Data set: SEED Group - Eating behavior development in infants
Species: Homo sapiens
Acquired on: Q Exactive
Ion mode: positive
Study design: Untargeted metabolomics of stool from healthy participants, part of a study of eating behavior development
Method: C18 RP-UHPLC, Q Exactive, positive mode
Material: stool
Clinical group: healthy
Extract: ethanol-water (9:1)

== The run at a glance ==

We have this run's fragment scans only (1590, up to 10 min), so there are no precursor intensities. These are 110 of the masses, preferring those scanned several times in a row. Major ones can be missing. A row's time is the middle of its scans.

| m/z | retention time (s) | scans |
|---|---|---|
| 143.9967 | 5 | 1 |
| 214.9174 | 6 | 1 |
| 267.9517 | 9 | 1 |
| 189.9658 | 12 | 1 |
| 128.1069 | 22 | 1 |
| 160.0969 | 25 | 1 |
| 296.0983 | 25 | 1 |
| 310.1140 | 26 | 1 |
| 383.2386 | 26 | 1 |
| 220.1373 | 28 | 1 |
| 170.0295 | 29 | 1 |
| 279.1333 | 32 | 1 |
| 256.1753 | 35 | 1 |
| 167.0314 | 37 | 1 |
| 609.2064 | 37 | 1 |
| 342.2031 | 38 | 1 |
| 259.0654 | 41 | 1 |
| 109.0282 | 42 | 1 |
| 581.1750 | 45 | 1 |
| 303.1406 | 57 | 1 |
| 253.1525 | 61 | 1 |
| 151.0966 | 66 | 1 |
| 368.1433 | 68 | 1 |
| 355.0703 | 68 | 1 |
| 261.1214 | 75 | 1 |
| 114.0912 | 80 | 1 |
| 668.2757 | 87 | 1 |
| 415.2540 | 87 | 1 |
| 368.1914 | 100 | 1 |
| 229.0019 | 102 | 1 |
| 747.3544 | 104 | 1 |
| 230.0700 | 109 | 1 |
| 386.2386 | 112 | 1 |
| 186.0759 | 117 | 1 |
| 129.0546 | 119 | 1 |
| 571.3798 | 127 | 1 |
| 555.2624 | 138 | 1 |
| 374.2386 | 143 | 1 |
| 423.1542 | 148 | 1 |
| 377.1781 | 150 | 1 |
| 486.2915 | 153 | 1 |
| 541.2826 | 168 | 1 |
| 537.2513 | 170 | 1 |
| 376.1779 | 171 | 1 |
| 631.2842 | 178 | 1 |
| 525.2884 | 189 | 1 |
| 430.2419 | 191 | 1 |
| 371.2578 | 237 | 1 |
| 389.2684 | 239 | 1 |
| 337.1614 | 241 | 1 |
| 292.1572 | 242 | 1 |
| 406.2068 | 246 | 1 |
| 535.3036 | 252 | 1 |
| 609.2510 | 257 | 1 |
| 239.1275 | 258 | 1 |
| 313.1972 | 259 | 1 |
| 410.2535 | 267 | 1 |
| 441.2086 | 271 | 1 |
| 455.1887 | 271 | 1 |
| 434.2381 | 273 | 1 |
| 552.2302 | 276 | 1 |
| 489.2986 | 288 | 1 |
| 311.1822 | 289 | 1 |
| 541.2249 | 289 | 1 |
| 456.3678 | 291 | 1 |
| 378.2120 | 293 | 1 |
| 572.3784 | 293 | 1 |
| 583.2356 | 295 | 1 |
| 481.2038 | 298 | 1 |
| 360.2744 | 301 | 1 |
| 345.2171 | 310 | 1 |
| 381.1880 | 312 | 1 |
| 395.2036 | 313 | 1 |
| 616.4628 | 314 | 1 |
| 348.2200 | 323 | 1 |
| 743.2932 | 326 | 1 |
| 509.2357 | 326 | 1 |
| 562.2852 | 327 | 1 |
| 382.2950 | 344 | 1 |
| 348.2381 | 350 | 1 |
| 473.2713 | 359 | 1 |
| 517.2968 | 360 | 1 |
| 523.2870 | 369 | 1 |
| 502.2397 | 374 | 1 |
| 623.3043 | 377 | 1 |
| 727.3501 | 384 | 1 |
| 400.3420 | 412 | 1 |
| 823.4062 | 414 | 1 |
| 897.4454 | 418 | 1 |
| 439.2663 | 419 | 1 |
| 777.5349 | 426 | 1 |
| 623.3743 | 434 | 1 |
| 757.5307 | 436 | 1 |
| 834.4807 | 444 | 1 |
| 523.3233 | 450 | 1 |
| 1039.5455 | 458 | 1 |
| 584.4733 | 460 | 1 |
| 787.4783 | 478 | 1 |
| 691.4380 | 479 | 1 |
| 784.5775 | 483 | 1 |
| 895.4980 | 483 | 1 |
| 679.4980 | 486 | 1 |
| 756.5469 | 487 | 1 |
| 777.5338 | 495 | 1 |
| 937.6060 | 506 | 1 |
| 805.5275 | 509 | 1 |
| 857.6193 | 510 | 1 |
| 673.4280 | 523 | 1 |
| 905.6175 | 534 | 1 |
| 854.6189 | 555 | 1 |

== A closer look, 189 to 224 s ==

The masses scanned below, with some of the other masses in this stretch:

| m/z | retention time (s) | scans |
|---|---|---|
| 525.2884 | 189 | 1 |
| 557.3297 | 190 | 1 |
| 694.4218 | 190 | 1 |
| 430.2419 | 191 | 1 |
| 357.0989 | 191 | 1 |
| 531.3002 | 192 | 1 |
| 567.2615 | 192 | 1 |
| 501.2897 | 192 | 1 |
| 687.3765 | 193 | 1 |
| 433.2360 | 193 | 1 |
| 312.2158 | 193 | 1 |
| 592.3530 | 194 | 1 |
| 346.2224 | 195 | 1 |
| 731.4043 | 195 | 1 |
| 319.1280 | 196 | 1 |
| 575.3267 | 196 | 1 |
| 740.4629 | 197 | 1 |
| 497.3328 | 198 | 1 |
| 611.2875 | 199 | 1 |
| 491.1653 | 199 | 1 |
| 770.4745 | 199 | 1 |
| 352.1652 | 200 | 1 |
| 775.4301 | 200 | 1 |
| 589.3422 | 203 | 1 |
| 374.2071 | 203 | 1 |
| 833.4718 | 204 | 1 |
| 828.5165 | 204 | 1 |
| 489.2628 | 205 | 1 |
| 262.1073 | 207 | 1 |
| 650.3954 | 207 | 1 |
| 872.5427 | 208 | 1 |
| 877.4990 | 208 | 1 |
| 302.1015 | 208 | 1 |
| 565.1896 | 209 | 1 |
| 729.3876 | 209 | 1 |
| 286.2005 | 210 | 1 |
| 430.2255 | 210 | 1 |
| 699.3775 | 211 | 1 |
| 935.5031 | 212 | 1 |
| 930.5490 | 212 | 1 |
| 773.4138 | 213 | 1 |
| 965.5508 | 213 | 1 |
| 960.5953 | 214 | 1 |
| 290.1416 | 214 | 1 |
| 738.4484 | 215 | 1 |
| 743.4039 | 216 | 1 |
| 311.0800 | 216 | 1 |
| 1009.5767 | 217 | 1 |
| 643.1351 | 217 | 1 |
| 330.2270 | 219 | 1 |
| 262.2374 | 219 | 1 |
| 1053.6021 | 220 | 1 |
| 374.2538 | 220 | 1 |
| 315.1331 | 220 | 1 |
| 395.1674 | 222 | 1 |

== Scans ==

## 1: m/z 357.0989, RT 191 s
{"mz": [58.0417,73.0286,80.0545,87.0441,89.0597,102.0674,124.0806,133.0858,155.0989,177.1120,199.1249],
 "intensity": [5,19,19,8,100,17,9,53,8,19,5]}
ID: Small ions: 89.0597 C4H9O2+, 87.0441 C4H7O2+, 73.0286 C3H5O2+. Formula: undetermined. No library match.

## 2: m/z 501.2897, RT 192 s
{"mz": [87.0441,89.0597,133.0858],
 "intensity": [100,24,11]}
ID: Ion formula C22H45O12+; adduct and structure open.
Peak assignments: 89.0597 C4H9O2+ | 87.0441 C4H7O2+

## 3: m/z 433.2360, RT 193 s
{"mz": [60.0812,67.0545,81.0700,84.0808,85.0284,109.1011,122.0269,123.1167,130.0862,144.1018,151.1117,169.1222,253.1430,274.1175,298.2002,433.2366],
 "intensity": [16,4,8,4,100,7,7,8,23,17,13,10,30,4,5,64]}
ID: Likely formula C20H36N2O6S ([M+H]+, ion C20H37N2O6S+).
Candidates for C20H36N2O6S [M+H]+, with the chance of each: CCCCCC=CC(CC(=O)OC(CC(=O)[O-])C[N+](C)(C)C)SCC(N)C(=O)O (in silico): 14% | CCCCCC=CC(CC(=O)OC(CCC(=O)[O-])[N+](C)(C)C)SCC(N)C(=O)O (in silico): 3% | not listed: 83%
Peak assignments: 433.2366 precursor | 298.2002 C16H28NO4+ loss of C4H9NO2S | 253.1430 C14H21O4+ loss of C6H16N2O2S | 169.1222 C10H17O2+ | 151.1117 C10H15O+ | 144.1018 C7H14NO2+ | 130.0862 C6H12NO2+ | 123.1167 C9H15+ | 122.0269 C3H8NO2S+ | 109.1011 C8H13+ | 85.0284 C4H5O2+ | 84.0808 C5H10N+ | 81.0700 C6H9+ | 67.0545 C5H7+ | 60.0812 C3H10N+

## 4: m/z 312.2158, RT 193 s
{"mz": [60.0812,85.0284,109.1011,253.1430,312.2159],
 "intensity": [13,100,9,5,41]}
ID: Fragments are those of a acylcarnitine. Mass fits CAR 10:2, C17H29NO4, as [M+H]+.
Peak assignments: 312.2159 precursor | 253.1430 C14H21O4+ loss of C3H9N | 109.1011 C8H13+ | 85.0284 C4H5O2+ | 60.0812 C3H10N+

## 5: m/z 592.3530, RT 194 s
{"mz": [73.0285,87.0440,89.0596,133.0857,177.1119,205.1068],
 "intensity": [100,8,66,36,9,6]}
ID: Likely formula C25H50O14 ([M+NH4]+, ion C25H54NO14+). Likely class: Carboxylic acids and derivatives.
Candidates for C25H50O14 [M+NH4]+, with the chance of each: O=COCCOCCOCCOCCOCCOCCOCCOCCOCCOCCOCCOCCO (in silico): 19% | COC(=O)COCCOCCOCCOCCOCCOCCOCCOCCOCCOCCOCCO: 5% | O=C(O)CCOCCOCCOCCOCCOCCOCCOCCOCCOCCOCCOCCO: 4% | not listed: 72%
Peak assignments: 205.1068 C9H17O5+ | 177.1119 C8H17O4+ | 89.0596 C4H9O2+ | 87.0440 C4H7O2+ | 73.0285 C3H5O2+

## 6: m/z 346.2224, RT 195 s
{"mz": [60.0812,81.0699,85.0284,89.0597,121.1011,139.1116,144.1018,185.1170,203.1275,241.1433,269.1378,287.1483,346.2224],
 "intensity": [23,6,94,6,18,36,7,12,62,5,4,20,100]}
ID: [M+H]+ of CAR 10:1;O2, C17H31NO6 (rule-based lipid annotation). Only the carbons, unsaturation and extra oxygens of the chain are known.
Peak assignments: 346.2224 precursor | 287.1483 C14H23O6+ loss of C3H9N | 269.1378 C14H21O5+ | 241.1433 C13H21O4+ loss of C4H11NO2 | 203.1275 C10H19O4+ loss of C7H13NO2 | 185.1170 C10H17O3+ loss of C7H15NO3 | 144.1018 C7H14NO2+ | 139.1116 C9H15O+ | 121.1011 C9H13+ | 89.0597 C4H9O2+ | 85.0284 C4H5O2+ | 81.0699 C6H9+ | 60.0812 C3H10N+

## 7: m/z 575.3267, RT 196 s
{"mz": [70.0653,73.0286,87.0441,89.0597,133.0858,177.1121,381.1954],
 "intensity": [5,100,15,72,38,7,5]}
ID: Appears at about the same time as scan 5, and the two masses fit one molecule, C25H50O14, as [M+NH4]+ there and [M+H]+ here. That would make the ion C25H51O14+.
Candidates for C25H50O14 [M+H]+, with the chance of each: O=COCCOCCOCCOCCOCCOCCOCCOCCOCCOCCOCCOCCO (in silico): 16% | O=C(O)CCOCCOCCOCCOCCOCCOCCOCCOCCOCCOCCOCCO: 6% | COC(=O)COCCOCCOCCOCCOCCOCCOCCOCCOCCOCCOCCO: 4% | not listed: 74%
Peak assignments: 177.1121 C8H17O4+ | 89.0597 C4H9O2+ | 87.0441 C4H7O2+ | 73.0286 C3H5O2+

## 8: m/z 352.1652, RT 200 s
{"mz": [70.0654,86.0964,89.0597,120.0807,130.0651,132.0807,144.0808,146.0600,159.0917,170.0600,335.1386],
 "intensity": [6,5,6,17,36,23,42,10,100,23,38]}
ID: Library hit: Trp-Phe; C20H21N3O3; [M+H]+; NC(Cc1c[nH]c2ccccc12)C(=O)NC(Cc1ccccc1)C(=O)O.
Peak assignments: 335.1386 C20H19N2O3+ loss of NH3 | 170.0600 C11H8NO+ loss of C9H14N2O2 | 159.0917 C10H11N2+ tryptophan immonium | 146.0600 C9H8NO+ | 144.0808 C10H10N+ | 132.0807 C9H10N+ from *Cc1c[nH]c2ccccc12 | 130.0651 C9H8N+ indolylmethyl (quinolinium) | 120.0807 C8H10N+ phenylalanine immonium

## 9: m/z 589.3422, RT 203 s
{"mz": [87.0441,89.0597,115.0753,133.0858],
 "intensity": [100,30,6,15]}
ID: Ion formula C26H53O14+; adduct and structure open.
Peak assignments: 115.0753 C6H11O2+ | 89.0597 C4H9O2+ | 87.0441 C4H7O2+

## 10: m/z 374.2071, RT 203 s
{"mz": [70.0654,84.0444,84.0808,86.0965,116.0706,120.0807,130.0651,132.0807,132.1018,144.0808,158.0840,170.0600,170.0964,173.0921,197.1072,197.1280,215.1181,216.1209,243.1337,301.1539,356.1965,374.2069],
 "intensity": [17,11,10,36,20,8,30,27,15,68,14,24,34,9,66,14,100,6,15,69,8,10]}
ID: Likely formula C20H27N3O4 ([M+H]+, ion C20H28N3O4+). Likely class: Carboxylic acids and derivatives.
Peak assignments: 374.2069 precursor | 356.1965 C20H26N3O3+ loss of H2O | 301.1539 C17H21N2O3+ loss of C3H7NO | 243.1337 C11H19N2O4+ loss of C9H9N | 215.1181 C13H15N2O+ loss of C7H13NO3 | 197.1280 C10H17N2O2+ loss of C10H11NO2 | 197.1072 C13H13N2+ loss of C7H15NO4 | 173.0921 C7H13N2O3+ | 170.0964 C12H12N+ | 170.0600 C11H8NO+ | 158.0840 C10H10N2+• | 144.0808 C10H10N+ | 132.1018 C6H14NO2+ | 132.0807 C9H10N+ | 130.0651 C9H8N+ | 120.0807 C8H10N+ | 116.0706 C5H10NO2+ | 86.0965 C5H12N+ | 84.0808 C5H10N+ | 84.0444 C4H6NO+ | 70.0654 C4H8N+

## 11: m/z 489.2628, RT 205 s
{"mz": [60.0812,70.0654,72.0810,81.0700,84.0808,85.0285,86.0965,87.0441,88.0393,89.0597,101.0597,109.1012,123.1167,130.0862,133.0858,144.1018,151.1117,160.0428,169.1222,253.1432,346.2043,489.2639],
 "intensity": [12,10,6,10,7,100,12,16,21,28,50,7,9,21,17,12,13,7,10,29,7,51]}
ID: Formula candidates: C23H41N2O7S+ 0.62. If C23H41N2O7S+: peaks explained: 346.2043 C17H32NO4S+, 253.1432 C14H21O4+, 169.1222 C10H17O2+, 160.0428 C6H10NO2S+, 151.1117 C10H15O+, 144.1018 C7H14NO2+, 130.0862 C6H12NO2+, 123.1167 C9H15+, 109.1012 C8H13+, 101.0597 C5H9O2+, 89.0597 C4H9O2+, 88.0393 C3H6NO2+, 87.0441 C4H7O2+, 86.0965 C5H12N+, 85.0285 C4H5O2+, 84.0808 C5H10N+, 81.0700 C6H9+, 72.0810 C4H10N+, 70.0654 C4H8N+, 60.0812 C3H10N+. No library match.

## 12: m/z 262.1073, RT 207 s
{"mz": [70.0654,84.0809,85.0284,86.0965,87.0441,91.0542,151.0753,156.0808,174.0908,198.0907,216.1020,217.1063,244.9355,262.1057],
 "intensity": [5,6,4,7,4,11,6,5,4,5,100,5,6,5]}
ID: Likely formula C14H15NO4 ([M+H]+, ion C14H16NO4+).
Candidates for C14H15NO4 [M+H]+, with the chance of each: CC(=O)C=CC(=O)NC(Cc1ccccc1)C(=O)O (in silico): 14% | not listed: 86%
Peak assignments: 262.1057 precursor | 216.1020 C13H14NO2+ loss of CH2O2 | 198.0907 C13H12NO+ loss of CH2O2 + H2O | 174.0908 C11H12NO+ loss of C3H4O3 | 156.0808 C11H10N+ loss of C3H6O4 | 151.0753 C9H11O2+ loss of C5H5NO2 | 91.0542 C7H7+ loss of C7H9NO4 | 87.0441 C4H7O2+ loss of C10H9NO2 | 85.0284 C4H5O2+ loss of C10H11NO2 | 84.0809 C5H10N+ loss of C9H6O4 | 70.0654 C4H8N+ loss of C10H8O4

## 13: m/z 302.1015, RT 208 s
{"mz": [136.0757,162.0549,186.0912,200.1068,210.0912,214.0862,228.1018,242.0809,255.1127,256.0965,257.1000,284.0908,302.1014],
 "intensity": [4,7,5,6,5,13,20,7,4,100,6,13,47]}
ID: Ion formula probably C16H16NO5+.
Peak assignments: 302.1014 precursor | 284.0908 C16H14NO4+ loss of H2O | 256.0965 C15H14NO3+ loss of CH2O2 | 242.0809 C14H12NO3+ loss of C2H4O2 | 228.1018 C14H14NO2+ loss of C2H2O3 | 214.0862 C13H12NO2+ loss of C3H4O3 | 210.0912 C14H12NO+ loss of C2H4O4 | 200.1068 C13H14NO+ loss of C3H2O4 | 186.0912 C12H12NO+ loss of C4H4O4 | 162.0549 C9H8NO2+ loss of C7H8O3 | 136.0757 C8H10NO+ loss of C8H6O4

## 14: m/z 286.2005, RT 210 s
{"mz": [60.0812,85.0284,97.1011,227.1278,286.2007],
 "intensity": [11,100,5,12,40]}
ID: Ion formula C15H28NO4+; adduct and structure open. Likely class: Fatty Acyls.
Peak assignments: 286.2007 precursor | 227.1278 C12H19O4+ loss of C3H9N | 97.1011 C7H13+ loss of C8H15NO4 | 85.0284 C4H5O2+ | 60.0812 C3H10N+

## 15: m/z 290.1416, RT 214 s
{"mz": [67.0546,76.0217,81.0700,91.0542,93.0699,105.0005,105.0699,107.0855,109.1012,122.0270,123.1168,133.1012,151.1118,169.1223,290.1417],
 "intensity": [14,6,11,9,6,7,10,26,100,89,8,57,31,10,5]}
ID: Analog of 3-hydroxydecanoyl cysteine (CCCCCCCC(O)CC(=O)NC(CS)C(=O)O); mass difference -2.0157, -H2. So [M+H]+ of C13H23NO4S. The formula is firmer than the structure.
Peak assignments: 290.1417 precursor | 151.1118 C10H15O+ loss of C3H9NO3S | 123.1168 C9H15+ loss of C4H9NO4S | 122.0270 C3H8NO2S+ loss of C10H16O2 | 109.1012 C8H13+ loss of C5H11NO4S | 107.0855 C8H11+ loss of C5H13NO4S | 105.0699 C8H9+ | 105.0005 C3H5O2S+ loss of C10H19NO2 | 93.0699 C7H9+ loss of C6H15NO4S | 91.0542 C7H7+ | 81.0700 C6H9+ | 76.0217 C2H6NS+ | 67.0546 C5H7+

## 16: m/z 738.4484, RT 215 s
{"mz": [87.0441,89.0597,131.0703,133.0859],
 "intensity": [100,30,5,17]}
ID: Likely formula C32H64O17 ([M+NH4]+, ion C32H68NO17+). Likely class: Organooxygen compounds.
Candidates for C32H64O17 [M+NH4]+, with the chance of each: CC(=O)OCCOCCOCCOCCOCCOCCOCCOCCOCCOCCOCCOCCOCCOCCOCCO: 44% | not listed: 56%
Peak assignments: 131.0703 C6H11O3+ | 89.0597 C4H9O2+ | 87.0441 C4H7O2+

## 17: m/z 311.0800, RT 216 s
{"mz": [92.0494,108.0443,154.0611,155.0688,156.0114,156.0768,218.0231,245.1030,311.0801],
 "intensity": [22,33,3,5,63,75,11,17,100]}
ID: [M+H]+ of Sulfadimethoxine (C12H14N4O4S); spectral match. COc1cc(NS(=O)(=O)c2ccc(N)cc2)nc(OC)n1 Ambiguous: Sulfadoxine (COc1ncnc(NS(=O)(=O)c2ccc(N)cc2)c1OC) fits too.
Peak assignments: 311.0801 precursor | 245.1030 C12H13N4O2+ loss of H2O2S | 218.0231 C6H8N3O4S+ loss of C6H7N | 156.0768 C6H10N3O2+ loss of C6H5NO2S | 156.0114 C6H6NO2S+ loss of C6H9N3O2 | 154.0611 C6H8N3O2+ loss of C6H7NO2S | 108.0443 C6H6NO+ | 92.0494 C6H6N+

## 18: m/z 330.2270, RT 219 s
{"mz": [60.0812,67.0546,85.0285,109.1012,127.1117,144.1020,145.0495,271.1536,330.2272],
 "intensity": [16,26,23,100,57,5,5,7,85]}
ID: Likely formula C17H31NO5 ([M+H]+, ion C17H32NO5+).
Peak assignments: 330.2272 precursor | 271.1536 C14H23O5+ loss of C3H9N | 145.0495 C6H9O4+ loss of C11H23NO | 144.1020 C7H14NO2+ loss of C10H18O3 | 127.1117 C8H15O+ | 109.1012 C8H13+ | 85.0285 C4H5O2+ | 67.0546 C5H7+ | 60.0812 C3H10N+

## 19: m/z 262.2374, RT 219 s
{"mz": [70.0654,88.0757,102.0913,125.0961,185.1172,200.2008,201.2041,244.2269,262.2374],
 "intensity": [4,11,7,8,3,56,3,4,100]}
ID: Ion formula C14H32NO3+; adduct and structure open. Likely class: Organonitrogen compounds.
Peak assignments: 262.2374 precursor | 244.2269 C14H30NO2+ loss of H2O | 200.2008 C12H26NO+ loss of C2H6O2 | 125.0961 C8H13O+ | 102.0913 C5H12NO+ loss of C9H20O2 | 88.0757 C4H10NO+ loss of C10H22O2 | 70.0654 C4H8N+

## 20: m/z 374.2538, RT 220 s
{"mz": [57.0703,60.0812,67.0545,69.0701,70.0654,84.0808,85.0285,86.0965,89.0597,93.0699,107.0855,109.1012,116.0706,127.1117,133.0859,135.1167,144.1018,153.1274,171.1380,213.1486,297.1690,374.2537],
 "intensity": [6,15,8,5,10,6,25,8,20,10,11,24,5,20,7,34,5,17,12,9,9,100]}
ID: [M+H]+ of CAR 12:1;O2, C19H35NO6 (rule-based lipid annotation).
Peak assignments: 374.2537 precursor | 297.1690 C16H25O5+ | 213.1486 C12H21O3+ loss of C7H15NO3 | 171.1380 C10H19O2+ | 153.1274 C10H17O+ | 144.1018 C7H14NO2+ | 135.1167 C10H15+ | 127.1117 C8H15O+ | 116.0706 C5H10NO2+ | 109.1012 C8H13+ | 107.0855 C8H11+ | 93.0699 C7H9+ | 89.0597 C4H9O2+ | 86.0965 C5H12N+ | 85.0285 C4H5O2+ | 84.0808 C5H10N+ | 70.0654 C4H8N+ | 69.0701 C5H9+ | 67.0545 C5H7+ | 60.0812 C3H10N+ | 57.0703 C4H9+

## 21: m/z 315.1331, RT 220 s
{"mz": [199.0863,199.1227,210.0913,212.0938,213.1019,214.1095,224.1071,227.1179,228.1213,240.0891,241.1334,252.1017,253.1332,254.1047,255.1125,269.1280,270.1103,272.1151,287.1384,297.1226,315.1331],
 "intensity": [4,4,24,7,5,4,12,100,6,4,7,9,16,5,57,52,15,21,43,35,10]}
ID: Likely formula C17H18N2O4 ([M+H]+, ion C17H19N2O4+).
Candidates for C17H18N2O4 [M+H]+, with the chance of each: C=CC1=C(C)C(=O)NC1=Cc1[nH]c(C=O)c(CCC(=O)O)c1C: 18% | C=CC1=C(C)C(=Cc2[nH]c(C=O)c(CCC(=O)O)c2C)NC1=O: 9% | not listed: 73%
Peak assignments: 315.1331 precursor | 297.1226 C17H17N2O3+ loss of H2O | 287.1384 C16H19N2O3+ loss of CO | 272.1151 C15H16N2O3+• | 269.1280 C16H17N2O2+ loss of CH2O2 | 255.1125 C15H15N2O2+ loss of C2H4O2 | 253.1332 C16H17N2O+ loss of CH2O3 | 252.1017 C16H14NO2+ loss of CH5NO2 | 241.1334 C15H17N2O+ loss of C2H2O3 | 227.1179 C14H15N2O+ loss of C3H4O3 | 224.1071 C15H14NO+ loss of C2H5NO3 | 213.1019 C13H13N2O+ loss of C4H6O3 | 210.0913 C14H12NO+ loss of C3H7NO3 | 199.1227 C13H15N2+ loss of C4H4O4 | 199.0863 C12H11N2O+ loss of C5H8O3

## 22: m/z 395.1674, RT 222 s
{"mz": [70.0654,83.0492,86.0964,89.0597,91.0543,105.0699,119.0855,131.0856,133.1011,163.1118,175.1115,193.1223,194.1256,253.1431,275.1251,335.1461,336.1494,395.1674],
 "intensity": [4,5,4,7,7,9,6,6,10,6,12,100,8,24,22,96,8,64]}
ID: Likely formula C18H28O8 ([M+Na]+, ion C18H28NaO8+).
Peak assignments: 395.1674 precursor | 335.1461 C16H24NaO6+ loss of C2H4O2 | 275.1251 C14H20NaO4+ loss of C4H8O4 | 253.1431 C14H21O4+ loss of C4H7NaO4 | 193.1223 C12H17O2+ | 175.1115 C12H15O+ | 163.1118 C11H15O+ | 131.0856 C10H11+ | 119.0855 C9H11+ | 105.0699 C8H9+ | 91.0543 C7H7+ | 89.0597 C4H9O2+ | 83.0492 C5H7O+

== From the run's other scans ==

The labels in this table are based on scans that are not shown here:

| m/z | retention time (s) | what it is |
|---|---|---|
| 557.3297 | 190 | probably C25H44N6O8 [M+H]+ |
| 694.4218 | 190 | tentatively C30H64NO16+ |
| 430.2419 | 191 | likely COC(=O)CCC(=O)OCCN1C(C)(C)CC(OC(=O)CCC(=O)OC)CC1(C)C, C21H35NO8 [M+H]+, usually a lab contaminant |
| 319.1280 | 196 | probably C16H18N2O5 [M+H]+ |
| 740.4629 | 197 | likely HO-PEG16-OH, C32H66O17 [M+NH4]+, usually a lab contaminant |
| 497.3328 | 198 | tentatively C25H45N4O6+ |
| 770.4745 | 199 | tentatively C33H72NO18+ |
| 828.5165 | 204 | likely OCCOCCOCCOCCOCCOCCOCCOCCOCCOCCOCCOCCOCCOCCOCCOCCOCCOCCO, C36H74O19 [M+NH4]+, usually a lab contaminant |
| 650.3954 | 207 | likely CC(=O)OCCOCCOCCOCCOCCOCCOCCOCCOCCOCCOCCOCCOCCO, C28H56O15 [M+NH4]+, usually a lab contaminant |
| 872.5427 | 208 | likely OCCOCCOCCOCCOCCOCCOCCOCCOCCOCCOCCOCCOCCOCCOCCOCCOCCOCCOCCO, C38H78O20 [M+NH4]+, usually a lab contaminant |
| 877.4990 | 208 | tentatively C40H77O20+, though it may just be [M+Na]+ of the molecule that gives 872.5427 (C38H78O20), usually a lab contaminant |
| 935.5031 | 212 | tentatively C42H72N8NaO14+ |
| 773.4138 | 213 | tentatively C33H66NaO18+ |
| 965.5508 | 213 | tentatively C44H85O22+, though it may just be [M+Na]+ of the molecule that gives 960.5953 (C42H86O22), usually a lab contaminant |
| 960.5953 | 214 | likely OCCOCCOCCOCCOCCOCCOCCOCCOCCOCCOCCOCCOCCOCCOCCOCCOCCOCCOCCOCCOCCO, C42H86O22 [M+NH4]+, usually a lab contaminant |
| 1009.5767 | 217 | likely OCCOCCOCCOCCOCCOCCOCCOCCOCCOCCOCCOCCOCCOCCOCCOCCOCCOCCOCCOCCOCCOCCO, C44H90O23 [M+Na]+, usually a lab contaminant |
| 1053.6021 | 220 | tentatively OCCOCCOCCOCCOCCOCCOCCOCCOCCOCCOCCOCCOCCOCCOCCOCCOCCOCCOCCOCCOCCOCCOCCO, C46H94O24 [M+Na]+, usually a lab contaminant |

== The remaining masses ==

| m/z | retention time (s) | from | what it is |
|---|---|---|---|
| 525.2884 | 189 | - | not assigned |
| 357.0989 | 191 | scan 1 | not assigned |
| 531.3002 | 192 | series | likely an ethoxylated polymer, one of a series with steps of C2H4O |
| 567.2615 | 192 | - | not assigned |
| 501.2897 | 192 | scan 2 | C22H45O12+ |
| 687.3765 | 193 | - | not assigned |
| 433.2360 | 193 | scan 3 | probably C20H36N2O6S [M+H]+ |
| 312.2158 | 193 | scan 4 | CAR 10:2, C17H29NO4 [M+H]+ |
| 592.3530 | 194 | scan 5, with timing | probably [M+NH4]+ of the molecule that gives 575.3267 (C25H50O14), in a PEG-type series, so probably a contaminant |
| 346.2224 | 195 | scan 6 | CAR 10:1;O2, C17H31NO6 [M+H]+ |
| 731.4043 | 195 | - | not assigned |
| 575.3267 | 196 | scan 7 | probably C25H50O14 [M+H]+, in a PEG-type series, so probably a contaminant |
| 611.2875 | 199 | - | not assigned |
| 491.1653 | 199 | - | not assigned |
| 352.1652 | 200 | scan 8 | putatively Trp-Phe, C20H21N3O3 [M+H]+ |
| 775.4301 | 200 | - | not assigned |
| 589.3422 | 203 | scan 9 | C26H53O14+ |
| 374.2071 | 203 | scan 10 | probably C20H27N3O4 [M+H]+ |
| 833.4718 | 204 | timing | probably [M+Na]+ of the molecule that gives 828.5165 (C36H74O19), usually a lab contaminant |
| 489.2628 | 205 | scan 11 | not assigned |
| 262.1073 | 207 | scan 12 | probably C14H15NO4 [M+H]+ |
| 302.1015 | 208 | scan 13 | tentatively C16H16NO5+ |
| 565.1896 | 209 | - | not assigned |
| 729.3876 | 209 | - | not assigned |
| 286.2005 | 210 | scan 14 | C15H28NO4+ |
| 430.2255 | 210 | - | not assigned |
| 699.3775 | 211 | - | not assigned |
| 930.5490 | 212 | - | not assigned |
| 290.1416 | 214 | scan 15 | probably C13H23NO4S [M+H]+ |
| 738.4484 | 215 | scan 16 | probably C32H64O17 [M+NH4]+ |
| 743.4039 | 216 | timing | probably [M+Na]+ of the molecule that gives 738.4484 (C32H64O17) |
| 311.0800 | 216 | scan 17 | putatively Sulfadimethoxine or an isomer, C12H14N4O4S [M+H]+, often an added standard |
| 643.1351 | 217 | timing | probably [2M+Na]+ of the molecule that gives 311.0800 (putatively Sulfadimethoxine or an isomer), often an added standard |
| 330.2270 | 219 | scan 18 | probably C17H31NO5 [M+H]+ |
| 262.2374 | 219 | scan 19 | C14H32NO3+ |
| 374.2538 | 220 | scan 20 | CAR 12:1;O2, C19H35NO6 [M+H]+ |
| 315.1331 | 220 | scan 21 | probably C17H18N2O4 [M+H]+ |
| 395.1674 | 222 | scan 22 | probably C18H28O8 [M+Na]+ |

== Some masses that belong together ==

- At 196 s, 2 masses probably come from one molecule, C25H50O14, in a PEG-type series, so probably a contaminant: 575.3267 [M+H]+ and 592.3530 [M+NH4]+.
- At 204 s, 2 masses probably come from one molecule, likely OCCOCCOCCOCCOCCOCCOCCOCCOCCOCCOCCOCCOCCOCCOCCOCCOCCOCCO (C36H74O19), usually a lab contaminant: 828.5165 [M+NH4]+ and 833.4718 [M+Na]+.
- At 215 s, 2 masses probably come from one molecule, C32H64O17: 738.4484 [M+NH4]+ and 743.4039 [M+Na]+.
- At 216 s, 2 masses probably come from one molecule, putatively Sulfadimethoxine or an isomer (C12H14N4O4S), often an added standard: 311.0800 [M+H]+ and 643.1351 [2M+Na]+.